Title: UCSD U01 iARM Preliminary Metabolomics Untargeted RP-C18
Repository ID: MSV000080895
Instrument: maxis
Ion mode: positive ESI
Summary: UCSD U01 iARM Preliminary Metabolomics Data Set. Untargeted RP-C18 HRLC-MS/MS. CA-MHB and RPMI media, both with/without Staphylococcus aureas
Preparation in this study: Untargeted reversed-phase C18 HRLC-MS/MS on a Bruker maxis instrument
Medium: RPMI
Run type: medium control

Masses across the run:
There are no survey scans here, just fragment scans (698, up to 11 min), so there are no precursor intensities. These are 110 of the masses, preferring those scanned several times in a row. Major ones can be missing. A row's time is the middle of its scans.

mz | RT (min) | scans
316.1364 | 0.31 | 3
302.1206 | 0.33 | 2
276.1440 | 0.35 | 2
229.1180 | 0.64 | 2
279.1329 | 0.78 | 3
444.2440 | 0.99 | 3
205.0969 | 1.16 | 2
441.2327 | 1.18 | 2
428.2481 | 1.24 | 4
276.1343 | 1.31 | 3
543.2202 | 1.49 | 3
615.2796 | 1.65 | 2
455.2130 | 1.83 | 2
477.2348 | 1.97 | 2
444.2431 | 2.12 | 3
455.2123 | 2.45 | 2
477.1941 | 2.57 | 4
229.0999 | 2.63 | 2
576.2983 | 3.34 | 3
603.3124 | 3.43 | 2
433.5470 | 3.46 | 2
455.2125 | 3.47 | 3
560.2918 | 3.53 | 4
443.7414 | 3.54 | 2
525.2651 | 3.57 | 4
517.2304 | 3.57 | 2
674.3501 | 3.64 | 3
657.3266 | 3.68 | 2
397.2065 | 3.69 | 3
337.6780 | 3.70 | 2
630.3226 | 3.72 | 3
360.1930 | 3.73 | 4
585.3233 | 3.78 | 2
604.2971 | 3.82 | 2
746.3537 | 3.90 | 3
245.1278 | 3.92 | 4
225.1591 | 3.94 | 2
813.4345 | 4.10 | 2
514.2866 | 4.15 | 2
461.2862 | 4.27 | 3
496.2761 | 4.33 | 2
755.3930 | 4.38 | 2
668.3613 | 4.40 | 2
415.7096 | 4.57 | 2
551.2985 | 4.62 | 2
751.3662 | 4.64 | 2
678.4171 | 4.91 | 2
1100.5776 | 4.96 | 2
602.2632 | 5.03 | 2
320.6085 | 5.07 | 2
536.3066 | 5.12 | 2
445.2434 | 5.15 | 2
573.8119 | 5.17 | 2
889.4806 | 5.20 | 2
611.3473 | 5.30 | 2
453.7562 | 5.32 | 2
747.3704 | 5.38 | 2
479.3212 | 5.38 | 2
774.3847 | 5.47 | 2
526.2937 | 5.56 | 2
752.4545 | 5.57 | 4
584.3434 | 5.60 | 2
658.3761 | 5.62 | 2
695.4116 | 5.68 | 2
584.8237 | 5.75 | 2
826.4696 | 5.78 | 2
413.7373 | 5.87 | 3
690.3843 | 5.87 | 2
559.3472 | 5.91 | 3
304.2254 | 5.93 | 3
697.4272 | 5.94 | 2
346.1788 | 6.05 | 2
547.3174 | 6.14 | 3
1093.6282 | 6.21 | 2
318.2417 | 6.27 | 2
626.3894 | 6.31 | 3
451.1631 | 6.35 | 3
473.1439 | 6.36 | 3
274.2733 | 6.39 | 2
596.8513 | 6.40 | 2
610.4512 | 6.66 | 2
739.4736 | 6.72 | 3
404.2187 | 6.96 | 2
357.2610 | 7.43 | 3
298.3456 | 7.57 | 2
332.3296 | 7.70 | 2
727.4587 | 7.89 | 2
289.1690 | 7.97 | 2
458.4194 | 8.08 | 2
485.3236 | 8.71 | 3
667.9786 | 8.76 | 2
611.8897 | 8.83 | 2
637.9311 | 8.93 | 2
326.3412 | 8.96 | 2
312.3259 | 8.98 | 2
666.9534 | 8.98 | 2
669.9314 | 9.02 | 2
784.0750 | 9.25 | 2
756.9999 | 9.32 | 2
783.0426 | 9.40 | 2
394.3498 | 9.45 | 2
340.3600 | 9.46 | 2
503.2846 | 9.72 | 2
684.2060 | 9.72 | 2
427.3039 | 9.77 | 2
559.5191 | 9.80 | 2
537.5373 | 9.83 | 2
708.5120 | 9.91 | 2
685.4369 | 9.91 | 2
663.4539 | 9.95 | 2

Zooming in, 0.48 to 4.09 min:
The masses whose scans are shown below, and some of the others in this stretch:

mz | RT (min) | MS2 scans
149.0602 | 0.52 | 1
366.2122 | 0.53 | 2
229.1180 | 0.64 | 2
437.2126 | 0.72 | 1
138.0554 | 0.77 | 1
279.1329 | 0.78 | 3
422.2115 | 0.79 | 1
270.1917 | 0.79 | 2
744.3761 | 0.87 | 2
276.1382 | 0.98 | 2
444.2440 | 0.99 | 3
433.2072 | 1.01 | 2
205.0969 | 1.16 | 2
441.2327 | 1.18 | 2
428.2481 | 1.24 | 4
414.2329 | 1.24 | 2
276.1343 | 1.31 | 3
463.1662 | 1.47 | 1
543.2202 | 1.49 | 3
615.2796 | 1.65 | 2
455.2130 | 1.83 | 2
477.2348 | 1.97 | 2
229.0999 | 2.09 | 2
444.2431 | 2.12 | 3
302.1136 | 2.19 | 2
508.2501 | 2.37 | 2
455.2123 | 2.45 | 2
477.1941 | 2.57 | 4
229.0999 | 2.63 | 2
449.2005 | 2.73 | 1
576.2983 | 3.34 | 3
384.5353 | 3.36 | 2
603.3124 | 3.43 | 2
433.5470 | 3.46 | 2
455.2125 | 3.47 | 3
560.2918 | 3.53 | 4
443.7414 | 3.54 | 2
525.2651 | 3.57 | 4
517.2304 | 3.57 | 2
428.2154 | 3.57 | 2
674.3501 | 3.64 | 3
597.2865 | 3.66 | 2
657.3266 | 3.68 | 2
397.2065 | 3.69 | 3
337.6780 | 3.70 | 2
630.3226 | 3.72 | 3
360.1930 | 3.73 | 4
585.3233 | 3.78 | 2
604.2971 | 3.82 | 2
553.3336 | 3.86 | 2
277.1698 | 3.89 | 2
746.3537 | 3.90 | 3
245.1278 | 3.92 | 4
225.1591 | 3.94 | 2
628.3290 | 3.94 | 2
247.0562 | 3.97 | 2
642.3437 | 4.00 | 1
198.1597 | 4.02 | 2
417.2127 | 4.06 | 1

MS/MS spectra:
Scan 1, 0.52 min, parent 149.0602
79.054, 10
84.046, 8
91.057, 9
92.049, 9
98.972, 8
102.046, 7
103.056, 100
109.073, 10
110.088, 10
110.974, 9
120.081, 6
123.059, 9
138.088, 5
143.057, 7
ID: Ion C9H9O2+, likely [M+H]+ of C9H8O2; structure open.
Assigned peaks: m/z 79.054 C6H7+ (C3H2O2 lost); m/z 103.056 C8H7+ (CH2O2 lost)

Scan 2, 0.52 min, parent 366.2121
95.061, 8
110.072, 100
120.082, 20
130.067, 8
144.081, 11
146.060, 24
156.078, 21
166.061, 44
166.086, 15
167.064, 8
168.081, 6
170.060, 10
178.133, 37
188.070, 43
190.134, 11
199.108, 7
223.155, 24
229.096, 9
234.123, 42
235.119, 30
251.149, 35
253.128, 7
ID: Ion C17H28N5O4+, likely [M+H]+ of C17H27N5O4; structure open.
Assigned peaks: m/z 95.061 C5H7N2+; m/z 110.072 C5H8N3+; m/z 120.082 C8H10N+; m/z 130.067 C9H8N+; m/z 144.081 C10H10N+; m/z 146.060 C9H8NO+; m/z 156.078 C6H10N3O2+; m/z 166.061 C7H8N3O2+; m/z 166.086 C9H12NO2+; m/z 168.081 C12H10N+; m/z 170.060 C11H8NO+; m/z 178.133 C10H16N3+; m/z 188.070 C11H10NO2+; m/z 190.134 C11H16N3+; m/z 199.108 C9H15N2O3+; m/z 223.155 C11H19N4O+; m/z 229.096 C8H13N4O4+; m/z 235.119 C11H15N4O2+; m/z 251.149 C12H19N4O2+; m/z 253.128 C11H17N4O3+
Candidates for C17H27N5O4 [M+H]+, with the chance of each: CC(C)CC(N)C(=O)NC(Cc1cnc[nH]1)C(=O)N1CCCC1C(=O)O: 0.47; CCC(C)C(N)C(=O)NC(Cc1cnc[nH]1)C(=O)N1CCCC1C(=O)O: 0.11; other: 0.42

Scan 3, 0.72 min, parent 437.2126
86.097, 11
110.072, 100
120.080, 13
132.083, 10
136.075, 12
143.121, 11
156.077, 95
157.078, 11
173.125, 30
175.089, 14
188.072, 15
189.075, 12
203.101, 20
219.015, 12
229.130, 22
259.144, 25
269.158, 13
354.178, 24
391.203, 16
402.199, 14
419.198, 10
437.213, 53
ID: By mass alone: 86.097 C5H12N+. No formula scored well. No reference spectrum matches.

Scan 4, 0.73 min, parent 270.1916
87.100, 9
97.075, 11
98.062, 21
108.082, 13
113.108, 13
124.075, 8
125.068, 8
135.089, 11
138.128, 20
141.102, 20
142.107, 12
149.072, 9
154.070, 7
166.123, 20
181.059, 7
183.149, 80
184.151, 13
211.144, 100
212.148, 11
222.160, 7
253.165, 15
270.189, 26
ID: Ion C12H24N5O2+, likely [M+H]+ of C12H23N5O2; structure open. A better scan would help confirm this.
Assigned peaks: m/z 97.075 C5H9N2+; m/z 98.062 C5H8NO+; m/z 108.082 C7H10N+; m/z 113.108 C6H13N2+; m/z 138.128 C9H16N+; m/z 141.102 C7H13N2O+; m/z 166.123 C10H16NO+; m/z 183.149 C10H19N2O+ (C2H5N3O lost); m/z 211.144 C11H19N2O2+ (CH5N3 lost); m/z 253.165 C12H21N4O2+ (NH3 lost)
Candidates for C12H23N5O2 [M+H]+, with the chance of each: cyclo(L-Leu-Arg), CC(C)CC1NC(=O)C(CCCNC(=N)N)NC1=O: 0.49; CCC(C)C1NC(=O)C(CCCNC(=N)N)NC1=O (in silico): 0.04; other: 0.47

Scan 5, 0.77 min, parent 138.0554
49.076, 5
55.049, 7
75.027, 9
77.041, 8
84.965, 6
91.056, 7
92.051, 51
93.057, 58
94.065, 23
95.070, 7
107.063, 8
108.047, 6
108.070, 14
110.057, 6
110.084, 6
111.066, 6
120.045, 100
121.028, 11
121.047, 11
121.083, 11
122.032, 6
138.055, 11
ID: Ion formula C7H8NO2+; adduct and structure open.
Assigned peaks: m/z 92.051 C6H6N+ (CH2O2 lost); m/z 94.065 C6H8N+ (CO2 lost); m/z 120.045 C7H6NO+ (H2O lost); m/z 121.028 C7H5O2+ (NH3 lost); m/z 138.055 C7H8NO2+ (precursor)

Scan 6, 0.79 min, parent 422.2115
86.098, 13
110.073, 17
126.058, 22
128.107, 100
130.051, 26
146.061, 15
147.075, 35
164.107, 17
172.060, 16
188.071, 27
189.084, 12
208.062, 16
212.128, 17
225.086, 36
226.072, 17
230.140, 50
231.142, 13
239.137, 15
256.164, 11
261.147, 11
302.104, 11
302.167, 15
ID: By mass alone: 147.075 C5H11N2O3+, 86.098 C5H12N+. Formula candidates: C21H32N3O4S+, score 0.10. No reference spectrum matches.

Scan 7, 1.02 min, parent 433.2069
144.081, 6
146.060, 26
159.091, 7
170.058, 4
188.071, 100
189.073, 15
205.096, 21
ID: Ion C21H29N4O6+, likely [M+H]+ of C21H28N4O6; structure open.
Assigned peaks: m/z 144.081 C10H10N+; m/z 146.060 C9H8NO+; m/z 159.091 C10H11N2+; m/z 170.058 C6H8N3O3+; m/z 188.071 C11H10NO2+

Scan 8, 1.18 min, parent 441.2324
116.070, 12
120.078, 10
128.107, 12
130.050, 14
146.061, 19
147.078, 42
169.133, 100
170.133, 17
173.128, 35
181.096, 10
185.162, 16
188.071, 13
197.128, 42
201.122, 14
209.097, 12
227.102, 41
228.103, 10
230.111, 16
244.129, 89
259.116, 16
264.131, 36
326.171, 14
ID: Ion C20H33N4O7+, likely [M+H]+ of C20H32N4O7; structure open.
Assigned peaks: m/z 116.070 C5H10NO2+; m/z 128.107 C7H14NO+; m/z 130.050 C5H8NO3+; m/z 146.061 C9H8NO+; m/z 147.078 C5H11N2O3+; m/z 169.133 C9H17N2O+; m/z 173.128 C8H17N2O2+; m/z 188.071 C11H10NO2+; m/z 197.128 C10H17N2O2+; m/z 201.122 C9H17N2O3+; m/z 209.097 C15H13O+; m/z 244.129 C10H18N3O4+; m/z 259.116 C12H19O6+; m/z 326.171 C15H24N3O5+
Candidates for C20H32N4O7 [M+H]+, with the chance of each: CC(C)C(NC(=O)C1CCCN1)C(=O)NC(CCC(=O)O)C(=O)N1CCCC1C(=O)O (in silico): 0.14; other: 0.86

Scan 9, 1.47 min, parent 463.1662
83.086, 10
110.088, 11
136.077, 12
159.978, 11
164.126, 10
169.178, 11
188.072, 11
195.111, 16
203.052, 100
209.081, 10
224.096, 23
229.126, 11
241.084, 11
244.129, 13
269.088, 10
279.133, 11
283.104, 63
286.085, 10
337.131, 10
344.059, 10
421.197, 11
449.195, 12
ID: Mass differences fit C6H12O6 to 283.104. By mass alone: 83.086 C6H11+. No formula scored well. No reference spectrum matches.

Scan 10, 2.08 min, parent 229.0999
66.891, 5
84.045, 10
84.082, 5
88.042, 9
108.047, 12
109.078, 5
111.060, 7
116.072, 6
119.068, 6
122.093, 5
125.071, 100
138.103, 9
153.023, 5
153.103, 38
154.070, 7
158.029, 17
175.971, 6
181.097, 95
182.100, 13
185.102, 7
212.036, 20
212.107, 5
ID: Ion C10H17N2O2S+, likely [M+H]+ of C10H16N2O2S; structure open.
Assigned peaks: m/z 84.045 C4H6NO+; m/z 84.082 C5H10N+; m/z 108.047 C3H10NOS+; m/z 116.072 C5H10NO2+; m/z 125.071 C6H9N2O+; m/z 153.103 C8H13N2O+ (C2H4OS lost); m/z 154.070 C8H12NS+ (C2H5NO2 lost); m/z 158.029 C6H8NO2S+ (C4H9N lost); m/z 181.097 C9H13N2O2+ (CH4S lost)
Candidates for C10H16N2O2S [M+H]+, with the chance of each: cyclo(methionylpropyl), CSCCC1NC(=O)C2CCCN2C1=O: 0.52; other: 0.48

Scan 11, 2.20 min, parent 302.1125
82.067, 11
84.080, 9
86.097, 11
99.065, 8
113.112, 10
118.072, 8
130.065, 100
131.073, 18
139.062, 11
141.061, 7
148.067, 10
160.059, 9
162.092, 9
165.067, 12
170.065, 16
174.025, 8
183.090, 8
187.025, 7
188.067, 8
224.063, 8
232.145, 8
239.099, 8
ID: By mass alone: 99.065 C3H7N4+, 86.097 C5H12N+, 84.080 C5H10N+. No formula scored well. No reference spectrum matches.

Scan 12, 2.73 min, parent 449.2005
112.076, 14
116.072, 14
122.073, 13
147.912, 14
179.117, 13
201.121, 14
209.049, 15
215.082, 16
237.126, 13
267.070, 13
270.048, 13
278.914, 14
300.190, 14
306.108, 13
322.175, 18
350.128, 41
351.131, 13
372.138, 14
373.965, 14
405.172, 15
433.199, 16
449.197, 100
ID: Best ion formula, uncertain: C19H30N4NaO7+. This ion alone may not settle the call.
Assigned peaks: m/z 112.076 C6H10NO+; m/z 116.072 C5H10NO2+; m/z 201.121 C7H18N2NaO3+; m/z 350.128 C17H20NO7+; m/z 405.172 C17H26N4NaO6+ (C2H4O lost)

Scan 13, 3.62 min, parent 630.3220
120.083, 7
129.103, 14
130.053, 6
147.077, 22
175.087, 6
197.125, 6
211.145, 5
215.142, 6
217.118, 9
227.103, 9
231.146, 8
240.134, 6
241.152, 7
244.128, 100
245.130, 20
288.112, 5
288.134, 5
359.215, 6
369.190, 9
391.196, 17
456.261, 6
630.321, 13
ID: Ion C30H44N7O8+, likely [M+H]+ of C30H43N7O8; structure open.
Assigned peaks: m/z 120.083 C8H10N+; m/z 129.103 C6H13N2O+; m/z 147.077 C5H11N2O3+; m/z 175.087 C10H11N2O+; m/z 197.125 C5H17N4O4+; m/z 211.145 C11H19N2O2+; m/z 231.146 C9H19N4O3+; m/z 240.134 C11H18N3O3+; m/z 241.152 C7H21N4O5+; m/z 630.321 C30H44N7O8+ (precursor)
Candidates for C30H43N7O8 [M+H]+, with the chance of each: NCCCCC(NC(=O)C1CCC(=O)N1)C(=O)NC(Cc1ccccc1)C(=O)N1CCCC1C(=O)NC(CCC(N)=O)C(=O)O (in silico): 0.23; other: 0.77

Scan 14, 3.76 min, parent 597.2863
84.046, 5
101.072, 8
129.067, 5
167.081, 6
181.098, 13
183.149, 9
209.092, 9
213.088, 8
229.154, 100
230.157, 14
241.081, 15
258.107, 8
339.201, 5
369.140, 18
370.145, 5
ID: Ion C26H41N6O10+, likely [M+H]+ of C26H40N6O10; structure open.
Assigned peaks: m/z 84.046 C4H6NO+; m/z 101.072 C4H9N2O+; m/z 129.067 C5H9N2O2+; m/z 167.081 C8H11N2O2+; m/z 181.098 C9H13N2O2+; m/z 183.149 C10H19N2O+; m/z 209.092 C10H13N2O3+; m/z 229.154 C11H21N2O3+

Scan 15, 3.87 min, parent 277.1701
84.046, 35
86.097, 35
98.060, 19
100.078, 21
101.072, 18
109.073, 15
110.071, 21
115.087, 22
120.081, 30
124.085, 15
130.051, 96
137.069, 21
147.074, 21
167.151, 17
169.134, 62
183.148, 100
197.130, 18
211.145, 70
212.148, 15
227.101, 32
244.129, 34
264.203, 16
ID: By mass alone: 115.087 C5H11N2O+, 101.072 C4H9N2O+, 100.078 C5H10NO+, 86.097 C5H12N+, 84.046 C4H6NO+. Often a marker: 86.097 (leucine or isoleucine immonium), 84.046 (glutamate or glutamine fragment); isomers are possible. No formula scored well. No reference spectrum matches.

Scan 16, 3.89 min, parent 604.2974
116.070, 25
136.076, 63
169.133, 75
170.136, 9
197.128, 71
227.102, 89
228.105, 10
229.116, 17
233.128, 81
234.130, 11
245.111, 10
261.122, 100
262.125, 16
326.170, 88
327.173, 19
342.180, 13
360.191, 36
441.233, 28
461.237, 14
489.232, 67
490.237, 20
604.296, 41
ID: [M+H]+ of C29H41N5O9; probably beta-casochemotide-1, CC(C)C(NC(=O)C1CCCN1C(=O)C(N)Cc1ccc(O)cc1)C(=O)NC(CCC(=O)O)C(=O)N1CCCC1C(=O)O or a near isomer.
Assigned peaks: m/z 116.070 C5H10NO2+; m/z 136.076 C8H10NO+; m/z 169.133 C9H17N2O+; m/z 197.128 C10H17N2O2+; m/z 227.102 C10H15N2O4+; m/z 229.116 C5H17N4O6+; m/z 461.237 C23H33N4O6+; m/z 489.232 C24H33N4O7+; m/z 604.296 C29H42N5O9+ (precursor)

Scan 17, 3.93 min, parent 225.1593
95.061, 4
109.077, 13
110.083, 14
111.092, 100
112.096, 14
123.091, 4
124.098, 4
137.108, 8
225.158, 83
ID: Ion formula C12H21N2O2+; adduct and structure open. A better scan would help confirm this.
Assigned peaks: m/z 95.061 C5H7N2+; m/z 109.077 C6H9N2+; m/z 111.092 C6H11N2+; m/z 123.091 C7H11N2+; m/z 137.108 C8H13N2+ (C4H8O2 lost); m/z 225.158 C12H21N2O2+ (precursor)

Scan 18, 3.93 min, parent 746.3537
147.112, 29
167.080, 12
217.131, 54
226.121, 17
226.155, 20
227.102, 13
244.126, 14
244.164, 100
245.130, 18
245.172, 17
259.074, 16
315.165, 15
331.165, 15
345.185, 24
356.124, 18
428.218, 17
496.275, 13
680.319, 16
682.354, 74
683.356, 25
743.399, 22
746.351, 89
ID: Ion C35H52N7O9S+, likely [M+H]+ of C35H51N7O9S; structure open. A better scan would help confirm this.
Assigned peaks: m/z 147.112 C6H15N2O2+; m/z 217.131 C8H17N4O3+; m/z 226.155 C11H20N3O2+; m/z 244.164 C11H22N3O3+; m/z 245.172 C9H21N6O2+; m/z 746.351 C35H52N7O9S+ (precursor)
Candidates for C35H51N7O9S [M+H]+, with the chance of each: CS(=O)CCC(NC(=O)C1CCC(=O)N1)C(=O)N1CCCC1C(=O)NC(Cc1ccccc1)C(=O)N1CCCC1C(=O)NC(CCCCN)C(=O)O (in silico): 0.14; other: 0.86

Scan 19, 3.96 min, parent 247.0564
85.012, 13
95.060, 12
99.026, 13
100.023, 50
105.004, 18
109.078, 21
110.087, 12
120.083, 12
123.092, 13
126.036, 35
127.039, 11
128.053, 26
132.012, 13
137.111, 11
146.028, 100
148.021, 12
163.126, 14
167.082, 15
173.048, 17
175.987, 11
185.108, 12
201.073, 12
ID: By mass alone: 109.078 C6H9N2+. Formula candidates: C9H15N2O2S2+, score 0.13. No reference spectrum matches.

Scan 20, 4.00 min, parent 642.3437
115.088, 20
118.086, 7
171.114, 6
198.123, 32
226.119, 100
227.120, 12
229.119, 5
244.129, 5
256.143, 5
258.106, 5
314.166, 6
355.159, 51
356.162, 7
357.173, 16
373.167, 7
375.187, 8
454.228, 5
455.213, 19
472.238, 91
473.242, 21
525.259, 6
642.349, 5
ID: Ion C28H48N7O10+, likely [M+H]+ of C28H47N7O10; structure open.
Assigned peaks: m/z 115.088 C5H11N2O+; m/z 118.086 C5H12NO2+; m/z 171.114 C8H15N2O2+; m/z 226.119 C10H16N3O3+; m/z 525.259 C24H37N4O9+; m/z 642.349 C28H48N7O10+ (precursor)
Candidates for C28H47N7O10 [M+H]+, with the chance of each: CCC(C)C(NC(=O)CN)C(=O)N1CCCC1C(=O)NC(CCC(N)=O)C(=O)NC(CCC(=O)O)C(=O)NC(C(=O)O)C(C)C (in silico): 0.10; other: 0.90

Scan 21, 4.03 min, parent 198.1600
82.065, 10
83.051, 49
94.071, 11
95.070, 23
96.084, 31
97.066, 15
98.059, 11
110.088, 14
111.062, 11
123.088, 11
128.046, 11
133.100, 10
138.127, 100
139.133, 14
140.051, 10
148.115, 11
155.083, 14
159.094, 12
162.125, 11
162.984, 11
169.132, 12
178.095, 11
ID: No formula scored well. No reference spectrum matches.

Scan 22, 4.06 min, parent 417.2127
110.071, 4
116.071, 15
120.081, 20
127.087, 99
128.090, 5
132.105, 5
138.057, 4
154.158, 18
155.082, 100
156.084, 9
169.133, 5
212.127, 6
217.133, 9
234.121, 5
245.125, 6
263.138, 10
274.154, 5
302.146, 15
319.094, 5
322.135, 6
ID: Ion C21H29N4O5+, likely [M+H]+ of C21H28N4O5; structure open. Class: Polypeptides.
Assigned peaks: m/z 110.071 C5H8N3+; m/z 116.071 C5H10NO2+; m/z 120.081 C8H10N+; m/z 127.087 C6H11N2O+; m/z 138.057 C7H8NO2+; m/z 154.158 C10H20N+; m/z 155.082 C7H11N2O2+; m/z 169.133 C9H17N2O+; m/z 245.125 C9H17N4O4+; m/z 274.154 C15H20N3O2+
Candidates for C21H28N4O5 [M+H]+, with the chance of each: NCC(=O)N1CCCC1C(=O)NC(Cc1ccccc1)C(=O)N1CCCC1C(=O)O (in silico): 0.21; other: 0.79

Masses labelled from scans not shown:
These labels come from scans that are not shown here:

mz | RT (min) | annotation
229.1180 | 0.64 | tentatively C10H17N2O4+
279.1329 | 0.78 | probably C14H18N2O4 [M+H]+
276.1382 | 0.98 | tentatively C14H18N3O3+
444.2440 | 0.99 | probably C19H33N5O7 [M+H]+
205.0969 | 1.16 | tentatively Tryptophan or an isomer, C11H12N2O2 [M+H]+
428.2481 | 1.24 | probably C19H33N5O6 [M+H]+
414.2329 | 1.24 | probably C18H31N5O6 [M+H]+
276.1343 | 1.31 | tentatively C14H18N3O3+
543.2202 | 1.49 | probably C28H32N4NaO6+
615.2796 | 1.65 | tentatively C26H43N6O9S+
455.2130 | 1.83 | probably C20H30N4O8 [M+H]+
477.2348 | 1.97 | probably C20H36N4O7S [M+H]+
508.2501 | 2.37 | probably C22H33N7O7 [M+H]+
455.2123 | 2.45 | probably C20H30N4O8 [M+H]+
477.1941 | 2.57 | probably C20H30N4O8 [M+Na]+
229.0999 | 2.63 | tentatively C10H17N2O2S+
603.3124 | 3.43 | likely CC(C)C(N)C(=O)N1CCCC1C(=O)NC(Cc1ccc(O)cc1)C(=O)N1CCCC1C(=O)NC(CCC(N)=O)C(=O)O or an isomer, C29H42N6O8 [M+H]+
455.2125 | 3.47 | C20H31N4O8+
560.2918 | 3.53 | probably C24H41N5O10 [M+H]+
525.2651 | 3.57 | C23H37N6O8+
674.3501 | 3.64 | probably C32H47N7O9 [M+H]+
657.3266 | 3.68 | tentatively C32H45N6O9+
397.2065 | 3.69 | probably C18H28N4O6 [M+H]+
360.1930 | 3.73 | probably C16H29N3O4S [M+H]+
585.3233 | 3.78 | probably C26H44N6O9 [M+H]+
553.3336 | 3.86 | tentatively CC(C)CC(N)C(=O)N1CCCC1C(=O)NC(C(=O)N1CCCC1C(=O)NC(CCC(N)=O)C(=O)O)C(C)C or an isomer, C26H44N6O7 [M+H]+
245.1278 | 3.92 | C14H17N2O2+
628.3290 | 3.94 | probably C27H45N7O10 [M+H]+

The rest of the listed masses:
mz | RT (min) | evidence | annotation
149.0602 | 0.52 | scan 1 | probably C9H8O2 [M+H]+
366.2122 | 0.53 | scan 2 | probably C17H27N5O4 [M+H]+
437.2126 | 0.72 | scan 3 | not assigned
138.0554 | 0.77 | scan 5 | C7H8NO2+
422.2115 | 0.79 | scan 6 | not assigned
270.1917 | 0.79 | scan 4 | probably C12H23N5O2 [M+H]+
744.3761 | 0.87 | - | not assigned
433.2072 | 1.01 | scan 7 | probably C21H28N4O6 [M+H]+
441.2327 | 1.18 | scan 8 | probably C20H32N4O7 [M+H]+
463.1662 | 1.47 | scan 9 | not assigned
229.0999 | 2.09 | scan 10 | probably C10H16N2O2S [M+H]+
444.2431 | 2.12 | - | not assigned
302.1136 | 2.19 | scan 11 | not assigned
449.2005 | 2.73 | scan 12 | tentatively C19H30N4NaO7+
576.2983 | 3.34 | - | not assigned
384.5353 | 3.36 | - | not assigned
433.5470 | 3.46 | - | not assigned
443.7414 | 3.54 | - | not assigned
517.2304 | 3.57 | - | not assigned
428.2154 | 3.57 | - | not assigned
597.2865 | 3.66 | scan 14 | probably C26H40N6O10 [M+H]+
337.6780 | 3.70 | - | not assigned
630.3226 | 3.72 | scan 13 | probably C30H43N7O8 [M+H]+
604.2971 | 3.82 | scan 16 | likely beta-casochemotide-1 or an isomer, C29H41N5O9 [M+H]+
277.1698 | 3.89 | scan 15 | not assigned
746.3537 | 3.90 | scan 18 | probably C35H51N7O9S [M+H]+
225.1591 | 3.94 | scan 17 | probably C12H21N2O2+
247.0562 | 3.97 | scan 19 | not assigned
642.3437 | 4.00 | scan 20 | probably C28H47N7O10 [M+H]+
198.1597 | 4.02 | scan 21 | not assigned
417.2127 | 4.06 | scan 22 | probably C21H28N4O5 [M+H]+